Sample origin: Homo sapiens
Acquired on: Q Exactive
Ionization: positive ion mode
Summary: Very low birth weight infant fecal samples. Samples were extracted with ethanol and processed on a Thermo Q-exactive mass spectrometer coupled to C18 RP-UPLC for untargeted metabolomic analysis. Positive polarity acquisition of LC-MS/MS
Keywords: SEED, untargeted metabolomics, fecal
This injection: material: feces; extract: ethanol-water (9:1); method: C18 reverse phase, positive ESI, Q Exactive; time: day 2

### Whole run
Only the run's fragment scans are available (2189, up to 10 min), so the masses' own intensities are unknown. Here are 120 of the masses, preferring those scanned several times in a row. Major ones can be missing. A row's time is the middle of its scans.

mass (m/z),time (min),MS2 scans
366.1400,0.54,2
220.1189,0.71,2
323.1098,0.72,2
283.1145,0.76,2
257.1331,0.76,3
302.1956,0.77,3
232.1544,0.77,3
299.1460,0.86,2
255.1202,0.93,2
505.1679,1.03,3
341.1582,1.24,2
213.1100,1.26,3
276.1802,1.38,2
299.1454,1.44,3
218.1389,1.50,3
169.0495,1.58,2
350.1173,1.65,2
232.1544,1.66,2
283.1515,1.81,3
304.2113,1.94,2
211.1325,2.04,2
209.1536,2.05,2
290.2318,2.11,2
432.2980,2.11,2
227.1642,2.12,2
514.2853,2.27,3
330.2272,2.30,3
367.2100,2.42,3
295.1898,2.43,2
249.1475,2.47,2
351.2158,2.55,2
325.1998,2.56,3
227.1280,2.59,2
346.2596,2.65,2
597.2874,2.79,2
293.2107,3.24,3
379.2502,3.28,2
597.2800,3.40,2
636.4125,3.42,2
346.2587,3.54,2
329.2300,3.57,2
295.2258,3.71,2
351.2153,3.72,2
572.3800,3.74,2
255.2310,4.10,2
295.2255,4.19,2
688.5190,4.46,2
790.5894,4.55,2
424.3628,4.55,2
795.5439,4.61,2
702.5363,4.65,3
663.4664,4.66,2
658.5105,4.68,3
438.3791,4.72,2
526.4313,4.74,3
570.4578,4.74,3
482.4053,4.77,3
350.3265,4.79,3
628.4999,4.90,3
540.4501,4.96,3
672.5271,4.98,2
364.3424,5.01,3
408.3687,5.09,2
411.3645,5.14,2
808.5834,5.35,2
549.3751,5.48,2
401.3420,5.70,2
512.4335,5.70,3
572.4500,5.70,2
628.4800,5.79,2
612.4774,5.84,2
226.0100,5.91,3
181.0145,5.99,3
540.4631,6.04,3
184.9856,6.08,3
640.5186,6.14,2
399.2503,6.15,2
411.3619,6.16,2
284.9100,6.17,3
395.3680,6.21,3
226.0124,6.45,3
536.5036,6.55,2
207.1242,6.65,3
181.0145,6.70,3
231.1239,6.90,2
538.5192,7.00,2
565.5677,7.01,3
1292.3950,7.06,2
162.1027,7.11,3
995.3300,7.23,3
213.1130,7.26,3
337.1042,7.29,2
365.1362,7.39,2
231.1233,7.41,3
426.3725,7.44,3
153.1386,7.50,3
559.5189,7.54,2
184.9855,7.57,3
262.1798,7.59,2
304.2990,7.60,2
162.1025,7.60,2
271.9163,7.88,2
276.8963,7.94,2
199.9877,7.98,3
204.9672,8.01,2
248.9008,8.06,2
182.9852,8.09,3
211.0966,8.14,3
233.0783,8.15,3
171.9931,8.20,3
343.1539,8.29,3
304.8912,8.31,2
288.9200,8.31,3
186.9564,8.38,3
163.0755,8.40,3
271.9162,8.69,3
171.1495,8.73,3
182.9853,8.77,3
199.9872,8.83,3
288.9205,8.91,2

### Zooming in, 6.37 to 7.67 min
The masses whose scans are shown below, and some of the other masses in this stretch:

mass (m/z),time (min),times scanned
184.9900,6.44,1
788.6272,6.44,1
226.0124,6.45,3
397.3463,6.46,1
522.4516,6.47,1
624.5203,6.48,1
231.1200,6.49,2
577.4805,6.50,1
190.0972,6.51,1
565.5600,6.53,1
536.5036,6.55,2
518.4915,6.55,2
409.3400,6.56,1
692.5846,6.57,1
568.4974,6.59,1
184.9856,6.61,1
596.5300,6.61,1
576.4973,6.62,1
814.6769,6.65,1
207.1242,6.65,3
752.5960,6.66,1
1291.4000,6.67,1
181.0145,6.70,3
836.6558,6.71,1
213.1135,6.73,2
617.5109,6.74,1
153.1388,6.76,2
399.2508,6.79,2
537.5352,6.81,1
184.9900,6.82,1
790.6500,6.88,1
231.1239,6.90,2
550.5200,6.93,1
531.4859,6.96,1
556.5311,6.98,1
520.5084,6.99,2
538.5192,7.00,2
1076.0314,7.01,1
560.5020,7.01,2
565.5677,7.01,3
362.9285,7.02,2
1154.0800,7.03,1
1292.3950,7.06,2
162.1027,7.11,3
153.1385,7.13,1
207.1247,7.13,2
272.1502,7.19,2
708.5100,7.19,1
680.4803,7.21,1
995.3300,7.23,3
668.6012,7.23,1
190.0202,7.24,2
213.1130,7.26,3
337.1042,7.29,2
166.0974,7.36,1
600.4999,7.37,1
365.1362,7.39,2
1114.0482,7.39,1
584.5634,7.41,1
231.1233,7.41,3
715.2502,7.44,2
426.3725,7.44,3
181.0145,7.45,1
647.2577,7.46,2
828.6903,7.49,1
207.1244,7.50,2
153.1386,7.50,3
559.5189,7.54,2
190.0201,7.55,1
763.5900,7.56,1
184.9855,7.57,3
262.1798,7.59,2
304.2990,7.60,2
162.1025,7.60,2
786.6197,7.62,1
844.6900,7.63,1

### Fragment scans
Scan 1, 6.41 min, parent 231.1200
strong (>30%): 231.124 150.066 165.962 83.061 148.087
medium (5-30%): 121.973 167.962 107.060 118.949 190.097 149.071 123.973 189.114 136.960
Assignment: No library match. No formula scored well. Fragments with one fitting formula: 107.060 C6H7N2+, 83.061 C4H7N2+.

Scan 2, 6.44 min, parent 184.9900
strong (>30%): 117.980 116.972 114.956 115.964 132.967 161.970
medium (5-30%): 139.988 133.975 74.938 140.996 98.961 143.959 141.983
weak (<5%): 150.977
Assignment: Reads as inorganic or metal-containing ion. (p = 0.80)

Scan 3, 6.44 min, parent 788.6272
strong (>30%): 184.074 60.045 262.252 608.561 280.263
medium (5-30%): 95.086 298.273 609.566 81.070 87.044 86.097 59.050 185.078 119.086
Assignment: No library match. No formula scored well. Mass differences fit C6H12O6 to 608.561. Fragments with one fitting formula: 119.086 C9H11+, 95.086 C7H11+, 87.044 C4H7O2+, 86.097 C5H12N+, 81.070 C6H9+, 60.045 C2H6NO+, 59.050 C3H7O+.

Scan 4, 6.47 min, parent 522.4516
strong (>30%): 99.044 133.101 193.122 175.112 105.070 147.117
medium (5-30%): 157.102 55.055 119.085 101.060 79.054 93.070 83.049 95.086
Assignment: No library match. Ranked ion formulas (unconfirmed): C32H60NO4+, score 0.78. Under C32H60NO4+: peaks explained: 193.122 C12H17O2+, 175.112 C12H15O+, 157.102 C12H13+, 147.117 C11H15+, 133.101 C10H13+, 119.085 C9H11+, 105.070 C8H9+, 101.060 C5H9O2+, 99.044 C5H7O2+, 95.086 C7H11+, 93.070 C7H9+, 83.049 C5H7O+, 79.054 C6H7+, 55.055 C4H7+.

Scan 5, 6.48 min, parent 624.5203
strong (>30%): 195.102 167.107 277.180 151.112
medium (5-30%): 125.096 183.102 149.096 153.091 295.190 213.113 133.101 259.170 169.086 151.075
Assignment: Ion formula probably C37H70NO6+. (p = 0.52).
Peak assignments:
- m/z 295.190 C17H27O4+
- m/z 277.180 C17H25O3+
- m/z 259.170 C17H23O2+
- m/z 213.113 C11H17O4+
- m/z 195.102 C11H15O3+
- m/z 183.102 C10H15O3+
- m/z 169.086 C9H13O3+
- m/z 167.107 C10H15O2+
- m/z 153.091 C9H13O2+
- m/z 151.112 C10H15O+
- m/z 151.075 C9H11O2+
- m/z 149.096 C10H13O+
- m/z 133.101 C10H13+
- m/z 125.096 C8H13O+

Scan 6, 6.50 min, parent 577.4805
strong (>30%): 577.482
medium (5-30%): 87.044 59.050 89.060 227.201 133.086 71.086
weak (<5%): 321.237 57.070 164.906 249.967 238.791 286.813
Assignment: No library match. No formula scored well. Fragments with one fitting formula: 89.060 C4H9O2+, 87.044 C4H7O2+, 71.086 C5H11+, 59.050 C3H7O+, 57.070 C4H9+. Commonly read as 89.060 (polyethylene glycol unit), though other structures fit.

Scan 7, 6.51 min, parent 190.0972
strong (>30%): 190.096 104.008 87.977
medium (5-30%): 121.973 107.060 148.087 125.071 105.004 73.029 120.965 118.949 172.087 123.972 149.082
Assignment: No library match. No formula scored well. Mass differences fit H2O to 172.087, C2H2O to 148.087. Fragments with one fitting formula: 107.060 C6H7N2+.

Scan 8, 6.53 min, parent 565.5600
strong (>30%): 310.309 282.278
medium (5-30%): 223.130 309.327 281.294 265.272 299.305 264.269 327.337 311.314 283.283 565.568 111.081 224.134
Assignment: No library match. No formula scored well. Fragments with one fitting formula: 111.081 C7H11O+.

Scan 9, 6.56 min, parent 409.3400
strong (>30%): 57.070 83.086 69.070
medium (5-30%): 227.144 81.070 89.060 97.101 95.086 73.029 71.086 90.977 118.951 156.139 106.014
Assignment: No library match. Ranked ion formulas (unconfirmed): C24H45N2O3+, score 0.24. Fragments with one fitting formula: 156.139 C9H18NO+, 97.101 C7H13+, 95.086 C7H11+, 89.060 C4H9O2+, 83.086 C6H11+, 81.070 C6H9+, 73.029 C3H5O2+, 71.086 C5H11+, 69.070 C5H9+, 57.070 C4H9+. Commonly read as 89.060 (polyethylene glycol unit), though other structures fit.

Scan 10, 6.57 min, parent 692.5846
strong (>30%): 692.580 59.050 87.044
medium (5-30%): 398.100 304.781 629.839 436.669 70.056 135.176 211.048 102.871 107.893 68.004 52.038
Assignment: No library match. No formula scored well. Fragments with one fitting formula: 87.044 C4H7O2+, 59.050 C3H7O+.

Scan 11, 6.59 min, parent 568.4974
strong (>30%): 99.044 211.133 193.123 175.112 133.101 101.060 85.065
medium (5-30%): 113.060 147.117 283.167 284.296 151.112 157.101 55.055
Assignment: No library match. Ranked ion formulas (unconfirmed): C34H66NO5+, score 0.19. Fragments with one fitting formula: 157.101 C12H13+, 147.117 C11H15+, 133.101 C10H13+, 55.055 C4H7+.

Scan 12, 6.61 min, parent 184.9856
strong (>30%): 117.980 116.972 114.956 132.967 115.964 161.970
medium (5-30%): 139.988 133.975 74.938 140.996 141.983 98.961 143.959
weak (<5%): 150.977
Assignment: Reads as inorganic or metal-containing ion. (p = 0.80)

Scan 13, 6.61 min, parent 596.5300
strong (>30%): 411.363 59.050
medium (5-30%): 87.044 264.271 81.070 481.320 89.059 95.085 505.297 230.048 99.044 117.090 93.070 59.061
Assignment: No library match. No formula scored well. Fragments with one fitting formula: 95.085 C7H11+, 93.070 C7H9+, 89.059 C4H9O2+, 87.044 C4H7O2+, 81.070 C6H9+, 59.061 C2H7N2+, 59.050 C3H7O+.

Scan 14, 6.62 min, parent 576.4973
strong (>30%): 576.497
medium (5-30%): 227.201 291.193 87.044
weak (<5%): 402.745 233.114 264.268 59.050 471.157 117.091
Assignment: A weak lead: Cer 34:1;O3, C34H67NO4, [M+Na]+. Another ion of the same compound would help confirm this. (p = 0.57).
Peak assignments:
- m/z 576.497 C34H67NNaO4+ precursor
- m/z 291.193 C16H28NaO3+
- m/z 227.201 C14H27O2+
- m/z 117.091 C6H13O2+
- m/z 87.044 C4H7O2+
- m/z 59.050 C3H7O+

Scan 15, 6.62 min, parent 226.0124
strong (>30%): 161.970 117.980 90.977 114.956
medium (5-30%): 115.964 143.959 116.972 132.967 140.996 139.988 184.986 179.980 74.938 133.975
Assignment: Reads as inorganic or metal-containing ion. (p = 0.80)

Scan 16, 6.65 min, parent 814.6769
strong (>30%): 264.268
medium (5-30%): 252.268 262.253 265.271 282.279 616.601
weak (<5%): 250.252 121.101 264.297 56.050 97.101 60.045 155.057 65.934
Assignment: [M+H]+ of HexCer 41:1;O3, C47H91NO9. (p = 0.94).
Peak assignments:
- m/z 616.601 C41H78NO2+ loss of C6H14O7
- m/z 282.279 C18H36NO+
- m/z 264.268 C18H34N+
- m/z 262.253 C18H32N+
- m/z 252.268 C17H34N+
- m/z 250.252 C17H32N+

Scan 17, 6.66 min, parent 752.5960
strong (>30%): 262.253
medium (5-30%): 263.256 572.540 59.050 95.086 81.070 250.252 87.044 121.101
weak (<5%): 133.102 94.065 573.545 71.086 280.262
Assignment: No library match. Ranked ion formulas (unconfirmed): C51H78NO3+, score 0.13. Fragments with one fitting formula: 95.086 C7H11+, 87.044 C4H7O2+, 81.070 C6H9+, 59.050 C3H7O+.

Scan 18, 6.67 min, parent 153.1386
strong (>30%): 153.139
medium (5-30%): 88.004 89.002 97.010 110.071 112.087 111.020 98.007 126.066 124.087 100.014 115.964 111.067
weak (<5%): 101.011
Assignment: Ion formula probably C9H17N2+. This scan alone may not settle the call.

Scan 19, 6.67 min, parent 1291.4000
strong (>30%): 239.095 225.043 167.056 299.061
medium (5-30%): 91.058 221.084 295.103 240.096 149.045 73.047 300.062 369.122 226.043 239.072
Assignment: Reads as siloxane background ion. (p = 0.95)

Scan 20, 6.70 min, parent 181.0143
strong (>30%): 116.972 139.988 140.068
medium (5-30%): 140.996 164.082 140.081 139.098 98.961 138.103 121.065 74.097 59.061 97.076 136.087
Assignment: Reads as nickel adduct ion (NiC6H9N3+). (p = 0.54)

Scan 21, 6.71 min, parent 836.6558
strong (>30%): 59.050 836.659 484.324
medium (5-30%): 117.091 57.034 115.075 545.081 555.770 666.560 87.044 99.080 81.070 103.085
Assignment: Comes out with scan 16, and the two masses fit one molecule, C47H91NO9, as [M+H]+ there and [M+Na]+ here. Probably HexCer 41:1;O3, C47H91NO9, as [M+Na]+. Another ion of the same compound would help confirm this. (p = 0.72).
Peak assignments:
- m/z 836.659 C47H91NNaO9+ precursor
- m/z 117.091 C6H13O2+
- m/z 115.075 C6H11O2+
- m/z 99.080 C6H11O+
- m/z 87.044 C4H7O2+
- m/z 81.070 C6H9+
- m/z 59.050 C3H7O+
- m/z 57.034 C3H5O+

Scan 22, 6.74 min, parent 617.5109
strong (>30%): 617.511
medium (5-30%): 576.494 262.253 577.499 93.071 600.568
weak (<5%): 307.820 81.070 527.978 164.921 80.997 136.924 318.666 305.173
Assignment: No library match. No formula scored well. Fragments with one fitting formula: 93.071 C7H9+, 81.070 C6H9+.

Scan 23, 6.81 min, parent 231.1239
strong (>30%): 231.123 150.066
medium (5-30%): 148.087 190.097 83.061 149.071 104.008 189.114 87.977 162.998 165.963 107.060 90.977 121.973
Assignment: The ion is C12H15N4O+. This scan alone may not settle the call. (p = 0.95).
Peak assignments:
- m/z 231.123 C12H15N4O+ precursor
- m/z 190.097 C10H12N3O+ loss of C2H3N
- m/z 189.114 C10H13N4+ loss of C2H2O
- m/z 150.066 C7H8N3O+ loss of C5H7N
- m/z 149.071 C8H9N2O+ loss of C4H6N2
- m/z 148.087 C8H10N3+ loss of C4H5NO
- m/z 107.060 C6H7N2+ loss of C6H8N2O
- m/z 83.061 C4H7N2+ loss of C8H8N2O

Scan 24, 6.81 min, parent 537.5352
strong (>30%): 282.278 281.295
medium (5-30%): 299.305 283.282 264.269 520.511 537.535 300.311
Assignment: [M+H]+ of C34H68N2O2; a weak lead is N-[2-(hexadecanoylamino)ethyl]hexadecanamide, CCCCCCCCCCCCCCCC(=O)NCCNC(=O)CCCCCCCCCCCCCCC or something close to it. (p = 0.67). Class: Fatty Acyls.
Peak assignments:
- m/z 537.535 C34H69N2O2+ precursor
- m/z 520.511 C34H66NO2+ loss of NH3
- m/z 299.305 C18H39N2O+
- m/z 282.278 C18H36NO+
- m/z 281.295 C18H37N2+
- m/z 264.269 C18H34N+

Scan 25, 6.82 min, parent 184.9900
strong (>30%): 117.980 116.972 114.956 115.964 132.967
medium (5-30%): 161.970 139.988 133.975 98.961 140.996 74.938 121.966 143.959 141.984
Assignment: Reads as inorganic or metal-containing ion. (p = 0.80)

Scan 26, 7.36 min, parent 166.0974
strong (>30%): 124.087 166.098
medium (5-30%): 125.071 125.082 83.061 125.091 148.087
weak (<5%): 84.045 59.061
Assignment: The ion is C8H12N3O+. (p = 0.99).
Peak assignments:
- m/z 166.098 C8H12N3O+ precursor
- m/z 148.087 C8H10N3+ loss of H2O
- m/z 125.071 C6H9N2O+ loss of C2H3N
- m/z 124.087 C6H10N3+ loss of C2H2O
- m/z 83.061 C4H7N2+ loss of C4H5NO

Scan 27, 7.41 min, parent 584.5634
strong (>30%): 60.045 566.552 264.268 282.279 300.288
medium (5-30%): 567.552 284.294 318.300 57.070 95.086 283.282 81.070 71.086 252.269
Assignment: Ion C36H74NO4+, likely [M+H]+ of C36H73NO4; structure open. (p = 0.98).
Peak assignments:
- m/z 566.552 C36H72NO3+ loss of H2O
- m/z 318.300 C18H40NO3+
- m/z 300.288 C18H38NO2+
- m/z 284.294 C18H38NO+
- m/z 282.279 C18H36NO+
- m/z 264.268 C18H34N+
- m/z 252.269 C17H34N+
- m/z 95.086 C7H11+
- m/z 81.070 C6H9+
- m/z 71.086 C5H11+
- m/z 60.045 C2H6NO+
- m/z 57.070 C4H9+

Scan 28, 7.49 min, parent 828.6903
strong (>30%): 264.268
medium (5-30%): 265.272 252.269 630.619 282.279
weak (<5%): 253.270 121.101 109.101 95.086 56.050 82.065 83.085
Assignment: [M+H]+ of HexCer 42:1;O3, C48H93NO9. (p = 0.96).
Peak assignments:
- m/z 630.619 C42H80NO2+ loss of C6H14O7
- m/z 282.279 C18H36NO+
- m/z 264.268 C18H34N+
- m/z 252.269 C17H34N+

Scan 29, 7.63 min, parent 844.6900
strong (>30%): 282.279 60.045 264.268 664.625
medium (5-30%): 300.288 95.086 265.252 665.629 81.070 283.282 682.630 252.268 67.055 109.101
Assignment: Ion C48H94NO10+, likely [M+H]+ of C48H93NO10; structure open. (p = 0.95).
Peak assignments:
- m/z 664.625 C42H82NO4+ loss of C6H12O6
- m/z 300.288 C18H38NO2+
- m/z 282.279 C18H36NO+
- m/z 265.252 C18H33O+
- m/z 264.268 C18H34N+
- m/z 252.268 C17H34N+
- m/z 109.101 C8H13+
- m/z 95.086 C7H11+
- m/z 81.070 C6H9+
- m/z 67.055 C5H7+
- m/z 60.045 C2H6NO+

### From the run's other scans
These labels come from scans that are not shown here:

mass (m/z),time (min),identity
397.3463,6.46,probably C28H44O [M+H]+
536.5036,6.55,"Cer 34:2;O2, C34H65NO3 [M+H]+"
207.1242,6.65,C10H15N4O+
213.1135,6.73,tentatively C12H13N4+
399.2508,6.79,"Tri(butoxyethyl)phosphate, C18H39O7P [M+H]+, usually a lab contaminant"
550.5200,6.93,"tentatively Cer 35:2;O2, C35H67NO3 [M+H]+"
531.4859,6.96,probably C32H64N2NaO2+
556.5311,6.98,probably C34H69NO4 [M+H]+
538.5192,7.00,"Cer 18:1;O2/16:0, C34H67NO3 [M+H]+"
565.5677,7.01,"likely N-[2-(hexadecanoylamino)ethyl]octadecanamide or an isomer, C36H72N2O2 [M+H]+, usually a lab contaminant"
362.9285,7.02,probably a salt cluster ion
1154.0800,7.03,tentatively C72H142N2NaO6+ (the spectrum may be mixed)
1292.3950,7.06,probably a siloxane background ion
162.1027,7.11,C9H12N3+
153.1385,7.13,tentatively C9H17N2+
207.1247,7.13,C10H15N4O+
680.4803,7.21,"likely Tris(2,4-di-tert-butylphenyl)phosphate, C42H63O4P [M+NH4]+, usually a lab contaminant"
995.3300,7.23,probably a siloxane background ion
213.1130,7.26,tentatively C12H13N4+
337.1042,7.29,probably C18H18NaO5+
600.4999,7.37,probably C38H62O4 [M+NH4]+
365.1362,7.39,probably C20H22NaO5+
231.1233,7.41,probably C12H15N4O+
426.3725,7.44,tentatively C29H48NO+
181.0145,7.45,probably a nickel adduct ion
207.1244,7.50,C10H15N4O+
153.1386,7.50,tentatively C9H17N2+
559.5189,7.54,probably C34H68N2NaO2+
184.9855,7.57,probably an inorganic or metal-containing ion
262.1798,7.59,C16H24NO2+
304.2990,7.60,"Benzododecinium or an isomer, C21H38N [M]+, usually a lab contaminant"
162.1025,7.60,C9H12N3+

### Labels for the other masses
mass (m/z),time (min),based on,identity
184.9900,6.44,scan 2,probably an inorganic or metal-containing ion
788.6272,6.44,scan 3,unknown
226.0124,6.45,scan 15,probably an inorganic or metal-containing ion
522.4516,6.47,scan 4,unknown
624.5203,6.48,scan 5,tentatively C37H70NO6+
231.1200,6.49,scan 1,unknown
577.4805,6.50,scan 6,unknown
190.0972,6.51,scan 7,unknown
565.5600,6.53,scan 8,unknown
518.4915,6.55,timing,probably [M+H-H2O]+ of the molecule that gives 536.5036 (Cer 34:2;O2)
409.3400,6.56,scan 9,unknown
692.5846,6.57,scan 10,unknown
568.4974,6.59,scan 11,unknown
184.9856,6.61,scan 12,probably an inorganic or metal-containing ion
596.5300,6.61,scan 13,unknown
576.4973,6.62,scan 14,"tentatively Cer 34:1;O3, C34H67NO4 [M+Na]+"
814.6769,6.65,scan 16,"HexCer 41:1;O3, C47H91NO9 [M+H]+"
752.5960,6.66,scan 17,unknown
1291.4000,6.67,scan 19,probably a siloxane background ion
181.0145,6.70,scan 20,probably a nickel adduct ion
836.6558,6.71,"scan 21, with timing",probably [M+Na]+ of the molecule that gives 814.6769 (HexCer 41:1;O3)
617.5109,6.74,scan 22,unknown
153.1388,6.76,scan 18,tentatively C9H17N2+
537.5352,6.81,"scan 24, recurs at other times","tentatively N-[2-(hexadecanoylamino)ethyl]hexadecanamide or an isomer, C34H68N2O2 [M+H]+, usually a lab contaminant (perhaps background, or a peak's tail)"
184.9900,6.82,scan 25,probably an inorganic or metal-containing ion
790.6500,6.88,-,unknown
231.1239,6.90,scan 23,probably C12H15N4O+
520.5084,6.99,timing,probably [M+H-H2O]+ of the molecule that gives 538.5192 (Cer 18:1;O2/16:0)
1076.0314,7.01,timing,probably [2M+H]+ of the molecule that gives 538.5192 (Cer 18:1;O2/16:0)
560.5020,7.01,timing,probably [M+Na]+ of the molecule that gives 538.5192 (Cer 18:1;O2/16:0)
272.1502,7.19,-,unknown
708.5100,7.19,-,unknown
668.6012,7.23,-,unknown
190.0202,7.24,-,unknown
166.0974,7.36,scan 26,C8H12N3O+
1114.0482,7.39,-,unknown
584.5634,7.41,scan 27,probably C36H73NO4 [M+H]+
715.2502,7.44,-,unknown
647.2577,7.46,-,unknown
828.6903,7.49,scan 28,"HexCer 42:1;O3, C48H93NO9 [M+H]+"
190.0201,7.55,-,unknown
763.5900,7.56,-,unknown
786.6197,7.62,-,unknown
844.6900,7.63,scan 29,probably C48H93NO10 [M+H]+

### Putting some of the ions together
- At 6.55 min, 2 masses probably come from one molecule, Cer 34:2;O2 (C34H65NO3): 536.5036 [M+H]+ and 518.4915 [M+H-H2O]+.
- At 6.65 min, 2 masses probably come from one molecule, HexCer 41:1;O3 (C47H91NO9): 814.6769 [M+H]+ and 836.6558 [M+Na]+.
- At 7.00 min, 4 masses probably come from one molecule, Cer 18:1;O2/16:0 (C34H67NO3): 538.5192 [M+H]+, 560.5020 [M+Na]+, 520.5084 [M+H-H2O]+ and 1076.0314 [2M+H]+.